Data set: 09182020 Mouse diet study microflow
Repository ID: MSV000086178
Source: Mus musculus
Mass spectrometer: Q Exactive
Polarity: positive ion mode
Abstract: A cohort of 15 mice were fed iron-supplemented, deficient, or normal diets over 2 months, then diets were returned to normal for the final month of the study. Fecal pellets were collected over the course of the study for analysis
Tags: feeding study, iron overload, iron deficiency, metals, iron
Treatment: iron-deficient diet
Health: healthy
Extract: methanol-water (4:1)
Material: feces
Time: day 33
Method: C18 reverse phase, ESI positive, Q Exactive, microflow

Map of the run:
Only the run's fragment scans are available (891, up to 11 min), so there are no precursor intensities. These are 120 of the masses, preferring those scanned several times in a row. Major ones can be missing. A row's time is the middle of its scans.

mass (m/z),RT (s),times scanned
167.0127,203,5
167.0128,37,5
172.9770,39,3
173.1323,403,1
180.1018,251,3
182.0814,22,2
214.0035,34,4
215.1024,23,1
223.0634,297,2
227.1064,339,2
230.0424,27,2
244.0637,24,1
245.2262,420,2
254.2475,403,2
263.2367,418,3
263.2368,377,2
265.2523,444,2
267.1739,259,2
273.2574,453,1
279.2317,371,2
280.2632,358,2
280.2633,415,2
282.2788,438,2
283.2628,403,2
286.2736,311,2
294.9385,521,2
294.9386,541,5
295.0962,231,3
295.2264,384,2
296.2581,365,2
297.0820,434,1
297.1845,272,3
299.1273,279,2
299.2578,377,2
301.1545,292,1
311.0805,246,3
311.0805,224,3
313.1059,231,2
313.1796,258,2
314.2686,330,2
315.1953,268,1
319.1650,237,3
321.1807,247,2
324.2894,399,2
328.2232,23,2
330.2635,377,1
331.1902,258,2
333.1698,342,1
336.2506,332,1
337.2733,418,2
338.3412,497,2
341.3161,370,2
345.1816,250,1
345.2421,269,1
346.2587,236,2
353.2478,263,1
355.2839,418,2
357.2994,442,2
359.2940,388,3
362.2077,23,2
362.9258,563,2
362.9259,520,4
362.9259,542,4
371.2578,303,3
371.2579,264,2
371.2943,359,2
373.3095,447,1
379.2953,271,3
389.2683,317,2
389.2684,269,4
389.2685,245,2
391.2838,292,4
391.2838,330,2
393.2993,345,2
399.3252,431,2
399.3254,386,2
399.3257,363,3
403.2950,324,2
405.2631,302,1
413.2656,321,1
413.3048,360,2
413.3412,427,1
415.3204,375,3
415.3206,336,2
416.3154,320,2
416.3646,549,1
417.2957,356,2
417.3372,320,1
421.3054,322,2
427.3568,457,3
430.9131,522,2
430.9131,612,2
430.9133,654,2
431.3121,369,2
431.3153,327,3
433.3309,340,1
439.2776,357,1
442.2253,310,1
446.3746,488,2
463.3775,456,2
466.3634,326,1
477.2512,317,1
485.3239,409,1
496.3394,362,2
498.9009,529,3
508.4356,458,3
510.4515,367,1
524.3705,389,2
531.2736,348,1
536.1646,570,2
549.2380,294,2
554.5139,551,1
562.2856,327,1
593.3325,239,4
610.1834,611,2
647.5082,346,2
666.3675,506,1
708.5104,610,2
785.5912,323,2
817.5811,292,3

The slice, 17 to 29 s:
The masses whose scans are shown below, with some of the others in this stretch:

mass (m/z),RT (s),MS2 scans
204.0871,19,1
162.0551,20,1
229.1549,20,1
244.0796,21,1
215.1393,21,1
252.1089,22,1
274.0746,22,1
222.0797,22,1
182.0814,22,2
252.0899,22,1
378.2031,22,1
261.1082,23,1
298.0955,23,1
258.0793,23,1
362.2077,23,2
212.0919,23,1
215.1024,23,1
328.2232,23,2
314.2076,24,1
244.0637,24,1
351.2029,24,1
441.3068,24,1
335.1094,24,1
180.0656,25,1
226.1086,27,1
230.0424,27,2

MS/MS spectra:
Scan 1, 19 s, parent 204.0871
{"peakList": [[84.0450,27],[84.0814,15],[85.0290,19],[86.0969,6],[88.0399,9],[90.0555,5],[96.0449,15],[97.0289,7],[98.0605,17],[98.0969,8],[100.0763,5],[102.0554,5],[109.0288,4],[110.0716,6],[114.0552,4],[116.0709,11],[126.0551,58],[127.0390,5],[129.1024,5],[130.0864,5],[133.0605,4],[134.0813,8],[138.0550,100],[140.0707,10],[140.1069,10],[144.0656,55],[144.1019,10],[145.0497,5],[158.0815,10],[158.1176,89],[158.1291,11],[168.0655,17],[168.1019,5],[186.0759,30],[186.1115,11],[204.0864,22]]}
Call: [M+H-H2O]+ of C8H15NO6; a weak lead is N-acetylglucosamine, CC(=O)NC1C(O)OC(CO)C(O)C1O or something close to it. A better scan would help confirm this. (p = 0.63).
Possible structures for C8H15NO6 [M+H-H2O]+ (probability): N-acetylglucosamine, CC(=O)NC1C(O)OC(CO)C(O)C1O (0.36); N-Acetyl-D-Mannosamine, CC(=O)NC(C=O)C(O)C(O)C(O)CO (0.04); CC(=O)NC1C(O)C(O)OC(CO)C1O (0.03); not listed (0.57)
Assigned peaks: m/z 84.0450 C4H6NO+; m/z 84.0814 C5H10N+; m/z 85.0290 C4H5O2+; m/z 86.0969 C5H12N+; m/z 88.0399 C3H6NO2+; m/z 90.0555 C3H8NO2+; m/z 96.0449 C5H6NO+; m/z 97.0289 C5H5O2+; m/z 98.0605 C5H8NO+; m/z 98.0969 C6H12N+; m/z 100.0763 C5H10NO+; m/z 102.0554 C4H8NO2+; m/z 109.0288 C6H5O2+; m/z 114.0552 C5H8NO2+ loss of C3H6O3; m/z 116.0709 C5H10NO2+ loss of C3H4O3; m/z 126.0551 C6H8NO2+ loss of C2H6O3; m/z 127.0390 C6H7O3+ loss of C2H7NO2; m/z 130.0864 C6H12NO2+ loss of C2H2O3; m/z 134.0813 C5H12NO3+ loss of C3H2O2; m/z 138.0550 C7H8NO2+; m/z 140.0707 C7H10NO2+ loss of CH2O2 + H2O; m/z 144.0656 C6H10NO3+ loss of C2H4O2; m/z 145.0497 C6H9O4+ loss of C2H5NO; m/z 158.0815 C7H12NO3+ loss of CH2O2; m/z 168.0655 C8H10NO3+ loss of 2 H2O; m/z 186.0759 C8H12NO4+ loss of H2O; m/z 204.0864 C8H14NO5+ (precursor)

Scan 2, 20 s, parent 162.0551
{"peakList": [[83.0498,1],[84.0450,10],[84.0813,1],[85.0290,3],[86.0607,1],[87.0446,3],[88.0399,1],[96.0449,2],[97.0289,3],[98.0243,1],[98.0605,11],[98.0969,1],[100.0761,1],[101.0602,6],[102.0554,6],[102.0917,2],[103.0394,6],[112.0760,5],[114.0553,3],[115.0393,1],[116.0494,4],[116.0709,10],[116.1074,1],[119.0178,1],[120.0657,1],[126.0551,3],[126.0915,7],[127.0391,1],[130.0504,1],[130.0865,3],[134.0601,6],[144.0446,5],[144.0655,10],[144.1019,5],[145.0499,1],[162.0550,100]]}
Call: C9H8NO2+; most likely C9H7NO2 as [M+H]+. No structure assigned.

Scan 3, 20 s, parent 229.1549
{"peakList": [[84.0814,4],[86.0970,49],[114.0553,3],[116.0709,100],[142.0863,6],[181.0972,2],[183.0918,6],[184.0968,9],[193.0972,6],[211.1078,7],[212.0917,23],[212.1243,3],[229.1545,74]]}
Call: [M+H]+ of C11H20N2O3; a weak lead is H-Ile-Pro-OH, CCC(C)C(N)C(=O)N1CCCC1C(=O)O or something close to it. (p = 0.52). Likely class: Carboxylic acids and derivatives.
Assigned peaks: m/z 86.0970 C5H12N+; m/z 116.0709 C5H10NO2+; m/z 142.0863 C7H12NO2+ loss of C4H9NO; m/z 184.0968 C9H14NO3+ loss of C2H7N; m/z 229.1545 C11H21N2O3+ (precursor)

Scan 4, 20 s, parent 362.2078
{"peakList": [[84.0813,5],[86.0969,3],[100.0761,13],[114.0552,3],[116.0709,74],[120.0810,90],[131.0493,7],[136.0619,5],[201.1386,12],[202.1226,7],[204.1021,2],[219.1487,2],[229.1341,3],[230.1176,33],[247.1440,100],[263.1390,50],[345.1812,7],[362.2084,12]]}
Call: [M+H]+ of C19H27N3O4; a weak lead is Val-Phe-Pro, CC(C)C(N)C(=O)NC(Cc1ccccc1)C(=O)N1CCCC1C(=O)O or something close to it. (p = 0.52).
Assigned peaks: m/z 84.0813 C5H10N+; m/z 100.0761 C5H10NO+; m/z 116.0709 C5H10NO2+; m/z 120.0810 C8H10N+; m/z 131.0493 C9H7O+; m/z 201.1386 C13H17N2+; m/z 202.1226 C13H16NO+; m/z 230.1176 C14H16NO2+; m/z 247.1440 C14H19N2O2+; m/z 263.1390 C14H19N2O3+ loss of C5H9NO; m/z 345.1812 C19H25N2O4+ loss of NH3; m/z 362.2084 C19H28N3O4+ (precursor)

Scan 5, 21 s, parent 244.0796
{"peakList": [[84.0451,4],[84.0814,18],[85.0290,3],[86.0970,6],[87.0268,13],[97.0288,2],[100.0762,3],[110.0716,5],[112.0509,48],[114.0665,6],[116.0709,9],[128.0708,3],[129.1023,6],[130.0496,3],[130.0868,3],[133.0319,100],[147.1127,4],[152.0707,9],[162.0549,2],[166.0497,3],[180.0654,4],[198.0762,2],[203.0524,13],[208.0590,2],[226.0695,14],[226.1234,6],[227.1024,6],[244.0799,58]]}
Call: Ion formula probably C8H15NNaO6+. A better scan would help confirm this.

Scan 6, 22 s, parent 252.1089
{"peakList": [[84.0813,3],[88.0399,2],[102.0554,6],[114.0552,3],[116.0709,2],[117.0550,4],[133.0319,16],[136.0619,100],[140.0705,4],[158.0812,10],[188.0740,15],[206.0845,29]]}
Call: Tentatively Deoxyadenosine, Nc1ncnc2c1ncn2C1CC(O)C(CO)O1 (C10H13N5O3, [M+H]+). (p = 0.52).
Possible structures for C10H13N5O3 [M+H]+ (probability): Deoxyadenosine, Nc1ncnc2c1ncn2C1CC(O)C(CO)O1 (0.52); not listed (0.48)
Assigned peaks: m/z 102.0554 C4H8NO2+; m/z 136.0619 C5H6N5+; m/z 158.0812 C7H12NO3+ loss of C3H2N4

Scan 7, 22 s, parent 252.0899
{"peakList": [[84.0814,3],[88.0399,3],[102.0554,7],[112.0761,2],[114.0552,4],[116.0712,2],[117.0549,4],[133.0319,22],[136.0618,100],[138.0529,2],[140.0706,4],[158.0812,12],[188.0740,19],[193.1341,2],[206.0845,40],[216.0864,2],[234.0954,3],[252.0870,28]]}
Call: C9H18NO5S+; most likely C9H17NO5S as [M+H]+. No structure assigned.

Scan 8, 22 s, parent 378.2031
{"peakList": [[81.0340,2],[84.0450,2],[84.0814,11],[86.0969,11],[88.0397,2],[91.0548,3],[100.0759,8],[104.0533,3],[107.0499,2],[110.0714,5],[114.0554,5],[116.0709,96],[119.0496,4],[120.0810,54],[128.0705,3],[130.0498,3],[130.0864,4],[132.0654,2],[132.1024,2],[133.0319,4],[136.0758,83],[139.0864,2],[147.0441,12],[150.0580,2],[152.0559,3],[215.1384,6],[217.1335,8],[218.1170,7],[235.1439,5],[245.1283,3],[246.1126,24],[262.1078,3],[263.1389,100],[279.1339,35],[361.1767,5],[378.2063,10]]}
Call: [M+H]+ of C19H27N3O5; a weak lead is Val-Tyr-Pro, CC(C)C(N)C(=O)NC(Cc1ccc(O)cc1)C(=O)N1CCCC1C(=O)O or something close to it. (p = 0.52).
Possible structures for C19H27N3O5 [M+H]+ (probability): Val-Tyr-Pro, CC(C)C(N)C(=O)NC(Cc1ccc(O)cc1)C(=O)N1CCCC1C(=O)O (0.13); NCCCCC(=O)NC(Cc1ccc(O)cc1)C(=O)N1CCCC1C(=O)O (in silico) (0.11); Tyr-Val-Pro, CC(C)C(NC(=O)C(N)Cc1ccc(O)cc1)C(=O)N1CCCC1C(=O)O (0.07); not listed (0.69)
Assigned peaks: m/z 84.0814 C5H10N+; m/z 86.0969 C5H12N+; m/z 100.0759 C5H10NO+; m/z 110.0714 C5H8N3+; m/z 114.0554 C5H8NO2+; m/z 116.0709 C5H10NO2+; m/z 120.0810 C8H10N+; m/z 130.0864 C6H12NO2+; m/z 136.0758 C8H10NO+; m/z 147.0441 C9H7O2+; m/z 215.1384 C10H19N2O3+; m/z 217.1335 C13H17N2O+; m/z 218.1170 C13H16NO2+; m/z 235.1439 C13H19N2O2+; m/z 246.1126 C14H16NO3+; m/z 263.1389 C14H19N2O3+; m/z 279.1339 C14H19N2O4+ loss of C5H9NO; m/z 361.1767 C19H25N2O5+ loss of NH3; m/z 378.2063 C19H28N3O5+ (precursor)

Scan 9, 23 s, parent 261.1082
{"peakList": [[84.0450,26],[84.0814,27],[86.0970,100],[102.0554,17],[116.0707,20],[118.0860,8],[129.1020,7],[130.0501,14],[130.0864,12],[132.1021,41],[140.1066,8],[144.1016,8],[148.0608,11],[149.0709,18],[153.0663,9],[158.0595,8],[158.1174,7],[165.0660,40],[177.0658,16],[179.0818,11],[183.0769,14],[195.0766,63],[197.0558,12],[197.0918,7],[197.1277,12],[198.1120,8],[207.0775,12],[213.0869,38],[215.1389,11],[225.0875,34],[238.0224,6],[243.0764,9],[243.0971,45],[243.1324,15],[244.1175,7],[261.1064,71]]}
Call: Ion formula probably C10H17N2O6+. (p = 0.80).
Assigned peaks: m/z 84.0450 C4H6NO+; m/z 84.0814 C5H10N+; m/z 86.0970 C5H12N+; m/z 102.0554 C4H8NO2+; m/z 116.0707 C5H10NO2+; m/z 118.0860 C5H12NO2+; m/z 129.1020 C6H13N2O+; m/z 130.0501 C5H8NO3+; m/z 130.0864 C6H12NO2+; m/z 132.1021 C6H14NO2+; m/z 140.1066 C8H14NO+; m/z 144.1016 C7H14NO2+; m/z 148.0608 C5H10NO4+; m/z 149.0709 C8H9N2O+; m/z 153.0663 C7H9N2O2+; m/z 158.1174 C8H16NO2+; m/z 165.0660 C8H9N2O2+; m/z 177.0658 C9H9N2O2+; m/z 179.0818 C9H11N2O2+; m/z 183.0769 C8H11N2O3+ loss of C2H6O3; m/z 195.0766 C9H11N2O3+; m/z 197.0558 C8H9N2O4+; m/z 197.0918 C9H13N2O3+ loss of CH2O2 + H2O; m/z 207.0775 C10H11N2O3+ loss of 3 H2O; m/z 213.0869 C9H13N2O4+ loss of CH4O2; m/z 225.0875 C10H13N2O4+ loss of 2 H2O; m/z 243.0971 C10H15N2O5+ loss of H2O; m/z 261.1064 C10H17N2O6+ (precursor)

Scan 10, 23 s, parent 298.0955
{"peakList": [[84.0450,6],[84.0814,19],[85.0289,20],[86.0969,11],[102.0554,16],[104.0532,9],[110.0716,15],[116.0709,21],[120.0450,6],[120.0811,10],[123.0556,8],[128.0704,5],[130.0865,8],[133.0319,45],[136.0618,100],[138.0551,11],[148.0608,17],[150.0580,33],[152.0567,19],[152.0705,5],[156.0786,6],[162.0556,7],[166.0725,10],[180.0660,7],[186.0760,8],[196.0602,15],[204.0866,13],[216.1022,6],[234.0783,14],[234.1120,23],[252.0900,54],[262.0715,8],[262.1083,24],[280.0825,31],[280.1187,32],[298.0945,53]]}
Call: Ion formula probably C10H20NO7S+. (p = 0.67).
Possible structures for C10H19NO7S [M+H]+ (probability): CSCCC(NC(=O)C(O)C(O)C(O)CO)C(=O)O (in silico) (0.17); not listed (0.83)
Assigned peaks: m/z 84.0450 C4H6NO+; m/z 84.0814 C5H10N+; m/z 85.0289 C4H5O2+; m/z 86.0969 C5H12N+; m/z 102.0554 C4H8NO2+; m/z 104.0532 C4H10NS+; m/z 116.0709 C5H10NO2+; m/z 120.0450 C7H6NO+; m/z 120.0811 C8H10N+; m/z 128.0704 C6H10NO2+; m/z 130.0865 C6H12NO2+; m/z 133.0319 C5H9O2S+; m/z 138.0551 C7H8NO2+; m/z 148.0608 C5H10NO4+; m/z 150.0580 C5H12NO2S+; m/z 152.0705 C8H10NO2+; m/z 162.0556 C9H8NO2+; m/z 180.0660 C9H10NO3+; m/z 186.0760 C8H12NO4+; m/z 196.0602 C9H10NO4+; m/z 204.0866 C8H14NO5+ loss of C2H6O2S; m/z 252.0900 C9H18NO5S+ loss of CH2O2; m/z 298.0945 C10H20NO7S+ (precursor)

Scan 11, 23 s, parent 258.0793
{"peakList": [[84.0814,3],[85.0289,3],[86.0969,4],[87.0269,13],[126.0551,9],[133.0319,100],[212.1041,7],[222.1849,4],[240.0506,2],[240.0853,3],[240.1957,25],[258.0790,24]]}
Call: Tentative formulas, best first: C11H16NO4S+, score 0.74. If right, neutral C11H15NO4S, [M+H]+. Assuming C11H16NO4S+: fragment formulas: 133.0319 C5H9O2S+, 126.0551 C6H8NO2+, 87.0269 C4H7S+, 86.0969 C5H12N+.

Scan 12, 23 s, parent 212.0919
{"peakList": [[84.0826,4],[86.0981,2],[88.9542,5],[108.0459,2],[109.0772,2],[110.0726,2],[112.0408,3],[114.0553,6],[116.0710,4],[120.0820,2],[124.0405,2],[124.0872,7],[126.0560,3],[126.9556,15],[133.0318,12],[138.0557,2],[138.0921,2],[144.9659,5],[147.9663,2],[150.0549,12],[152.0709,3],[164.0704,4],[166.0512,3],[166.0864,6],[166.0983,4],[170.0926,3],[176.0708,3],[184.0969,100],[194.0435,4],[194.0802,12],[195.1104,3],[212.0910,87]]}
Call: Ion formula probably C10H14NO4+. This ion alone may not settle the call. (p = 0.86).
Assigned peaks: m/z 114.0553 C5H8NO2+ loss of C5H6O2; m/z 116.0710 C5H10NO2+ loss of C5H4O2; m/z 150.0549 C8H8NO2+ loss of C2H6O2; m/z 164.0704 C9H10NO2+ loss of CH4O2; m/z 166.0864 C9H12NO2+ loss of CH2O2; m/z 184.0969 C9H14NO3+ loss of CO; m/z 212.0910 C10H14NO4+ (precursor)

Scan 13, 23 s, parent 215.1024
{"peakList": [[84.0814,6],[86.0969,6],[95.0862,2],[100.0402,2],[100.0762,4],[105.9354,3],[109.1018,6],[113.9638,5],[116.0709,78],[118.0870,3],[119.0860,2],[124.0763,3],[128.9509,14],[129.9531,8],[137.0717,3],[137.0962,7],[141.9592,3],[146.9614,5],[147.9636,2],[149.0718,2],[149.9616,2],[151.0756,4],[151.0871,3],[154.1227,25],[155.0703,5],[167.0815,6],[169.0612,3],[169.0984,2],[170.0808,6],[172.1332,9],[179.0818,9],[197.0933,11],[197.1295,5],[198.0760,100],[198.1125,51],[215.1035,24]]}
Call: C9H15N2O4+; most likely C9H14N2O4 as [M+H]+. No structure assigned. (p = 0.83).
Possible structures for C9H14N2O4 [M+H]+ (probability): NC(=O)CCC(=O)N1CCCC1C(=O)O (in silico) (0.14); 4-oxo-4-[(2-oxopiperidin-3-yl)amino]butanoic acid, O=C(O)CCC(=O)NC1CCCNC1=O (0.04); not listed (0.82)
Assigned peaks: m/z 84.0814 C5H10N+; m/z 86.0969 C5H12N+; m/z 109.1018 C8H13+; m/z 116.0709 C5H10NO2+ loss of C4H5NO2; m/z 155.0703 C8H11O3+ loss of CH4N2O; m/z 167.0815 C8H11N2O2+ loss of CH4O2; m/z 170.0808 C8H12NO3+ loss of CH3NO; m/z 179.0818 C9H11N2O2+ loss of 2 H2O; m/z 198.0760 C9H12NO4+ loss of NH3; m/z 215.1035 C9H15N2O4+ (precursor)

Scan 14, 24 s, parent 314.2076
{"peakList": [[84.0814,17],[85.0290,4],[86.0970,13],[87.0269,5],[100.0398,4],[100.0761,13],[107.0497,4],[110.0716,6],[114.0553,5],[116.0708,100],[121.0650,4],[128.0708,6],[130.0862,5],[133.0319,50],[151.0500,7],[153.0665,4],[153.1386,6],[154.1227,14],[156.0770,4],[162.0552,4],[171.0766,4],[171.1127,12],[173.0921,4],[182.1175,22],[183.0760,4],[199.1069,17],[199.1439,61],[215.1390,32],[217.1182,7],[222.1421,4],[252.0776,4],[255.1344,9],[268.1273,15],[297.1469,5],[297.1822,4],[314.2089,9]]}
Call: Fragments with one fitting formula: 171.1127 C8H15N2O2+, 154.1227 C9H16NO+, 153.1386 C9H17N2+, 128.0708 C6H10NO2+, 116.0708 C5H10NO2+, 114.0553 C5H8NO2+, 110.0716 C5H8N3+, 100.0761 C5H10NO+, 86.0970 C5H12N+.

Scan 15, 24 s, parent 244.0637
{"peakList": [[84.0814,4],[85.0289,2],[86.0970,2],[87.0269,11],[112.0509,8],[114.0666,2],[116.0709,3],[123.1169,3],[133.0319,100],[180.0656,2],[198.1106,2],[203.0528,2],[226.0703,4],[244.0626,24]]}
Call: Tentative formulas, best first: C10H14NO4S+, score 0.69. If right, neutral C10H13NO4S, [M+H]+. Assuming C10H14NO4S+: assigned product ions: 133.0319 C5H9O2S+, 87.0269 C4H7S+, 84.0814 C5H10N+.

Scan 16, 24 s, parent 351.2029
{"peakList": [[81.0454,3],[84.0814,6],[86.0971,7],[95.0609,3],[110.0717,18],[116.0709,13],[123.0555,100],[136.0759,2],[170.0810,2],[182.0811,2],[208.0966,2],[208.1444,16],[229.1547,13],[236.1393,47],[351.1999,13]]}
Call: C17H27N4O4+; most likely C17H26N4O4 as [M+H]+. No structure assigned. (p = 0.78).
Assigned peaks: m/z 84.0814 C5H10N+; m/z 86.0971 C5H12N+; m/z 110.0717 C5H8N3+; m/z 116.0709 C5H10NO2+; m/z 123.0555 C6H7N2O+; m/z 208.1444 C11H18N3O+; m/z 229.1547 C11H21N2O3+; m/z 236.1393 C12H18N3O2+; m/z 351.1999 C17H27N4O4+ (precursor)

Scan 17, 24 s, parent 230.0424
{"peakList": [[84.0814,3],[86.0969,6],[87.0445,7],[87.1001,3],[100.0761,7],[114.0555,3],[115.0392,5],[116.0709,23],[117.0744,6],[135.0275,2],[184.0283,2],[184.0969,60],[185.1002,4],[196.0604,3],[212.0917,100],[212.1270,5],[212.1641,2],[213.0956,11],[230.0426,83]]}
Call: Ion formula probably C10H9NNaO4+. This ion alone may not settle the call. Much of the strong signal is not assigned to this ion.

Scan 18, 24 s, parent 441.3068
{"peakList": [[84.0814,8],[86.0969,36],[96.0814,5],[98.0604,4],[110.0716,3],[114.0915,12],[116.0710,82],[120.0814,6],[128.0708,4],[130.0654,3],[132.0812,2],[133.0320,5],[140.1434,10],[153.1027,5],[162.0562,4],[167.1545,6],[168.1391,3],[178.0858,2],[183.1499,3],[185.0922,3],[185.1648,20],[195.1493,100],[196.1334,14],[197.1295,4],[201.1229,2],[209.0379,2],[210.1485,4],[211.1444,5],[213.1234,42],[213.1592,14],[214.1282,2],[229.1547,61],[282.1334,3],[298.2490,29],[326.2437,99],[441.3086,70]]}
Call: C22H41N4O5+; most likely C22H40N4O5 as [M+H]+. No structure assigned. (p = 0.75).
Assigned peaks: m/z 84.0814 C5H10N+; m/z 86.0969 C5H12N+; m/z 96.0814 C6H10N+; m/z 114.0915 C6H12NO+; m/z 116.0710 C5H10NO2+; m/z 120.0814 C8H10N+; m/z 140.1434 C9H18N+; m/z 153.1027 C8H13N2O+; m/z 167.1545 C10H19N2+; m/z 185.1648 C10H21N2O+; m/z 195.1493 C11H19N2O+; m/z 196.1334 C11H18NO2+; m/z 211.1444 C11H19N2O2+; m/z 213.1234 C10H17N2O3+; m/z 213.1592 C11H21N2O2+; m/z 229.1547 C11H21N2O3+; m/z 298.2490 C16H32N3O2+; m/z 326.2437 C17H32N3O3+; m/z 441.3086 C22H41N4O5+ (precursor)

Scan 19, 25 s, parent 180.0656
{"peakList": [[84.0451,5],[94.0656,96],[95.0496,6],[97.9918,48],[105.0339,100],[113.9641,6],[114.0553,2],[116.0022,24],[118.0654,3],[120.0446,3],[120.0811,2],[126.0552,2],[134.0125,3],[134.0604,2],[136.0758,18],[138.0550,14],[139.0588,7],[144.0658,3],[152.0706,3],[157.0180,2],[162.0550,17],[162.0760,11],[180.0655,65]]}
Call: C9H10NO3+; most likely C9H9NO3 as [M+H]+. No structure assigned. (p = 0.98).
Possible structures for C9H9NO3 [M+H]+ (probability): 4-Acetamidobenzoic acid, CC(=O)Nc1ccc(C(=O)O)cc1 (0.39); Hippuric acid, O=C(O)CNC(=O)c1ccccc1 (0.05); not listed (0.56)
Assigned peaks: m/z 84.0451 C4H6NO+ loss of C5H4O2; m/z 94.0656 C6H8N+ loss of C3H2O3; m/z 95.0496 C6H7O+ loss of C3H3NO2; m/z 105.0339 C7H5O+ loss of C2H5NO2; m/z 136.0758 C8H10NO+ loss of CO2; m/z 138.0550 C7H8NO2+ loss of C2H2O; m/z 162.0550 C9H8NO2+ loss of H2O; m/z 180.0655 C9H10NO3+ (precursor)

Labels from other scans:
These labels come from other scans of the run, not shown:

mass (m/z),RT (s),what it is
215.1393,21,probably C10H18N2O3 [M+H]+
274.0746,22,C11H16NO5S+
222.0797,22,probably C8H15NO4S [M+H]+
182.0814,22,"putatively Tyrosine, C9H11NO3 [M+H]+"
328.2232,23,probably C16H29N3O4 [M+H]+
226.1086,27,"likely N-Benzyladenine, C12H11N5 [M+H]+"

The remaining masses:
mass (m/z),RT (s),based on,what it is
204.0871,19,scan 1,"tentatively N-acetylglucosamine or an isomer, C8H15NO6 [M+H-H2O]+"
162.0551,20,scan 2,probably C9H7NO2 [M+H]+
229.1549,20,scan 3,"tentatively H-Ile-Pro-OH or an isomer, C11H20N2O3 [M+H]+"
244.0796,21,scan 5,tentatively C8H15NNaO6+
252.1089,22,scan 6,"tentatively Deoxyadenosine, C10H13N5O3 [M+H]+"
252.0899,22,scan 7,probably C9H17NO5S [M+H]+
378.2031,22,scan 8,"tentatively Val-Tyr-Pro or an isomer, C19H27N3O5 [M+H]+"
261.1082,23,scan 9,tentatively C10H17N2O6+
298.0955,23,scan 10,tentatively C10H20NO7S+
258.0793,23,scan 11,unknown
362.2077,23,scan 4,"tentatively Val-Phe-Pro or an isomer, C19H27N3O4 [M+H]+"
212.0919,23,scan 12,tentatively C10H14NO4+
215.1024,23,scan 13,probably C9H14N2O4 [M+H]+
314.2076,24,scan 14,unknown
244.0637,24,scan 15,unknown
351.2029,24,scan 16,probably C17H26N4O4 [M+H]+
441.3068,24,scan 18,probably C22H40N4O5 [M+H]+
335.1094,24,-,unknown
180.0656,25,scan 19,probably C9H9NO3 [M+H]+
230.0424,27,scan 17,tentatively C10H9NNaO4+ (the spectrum may be mixed)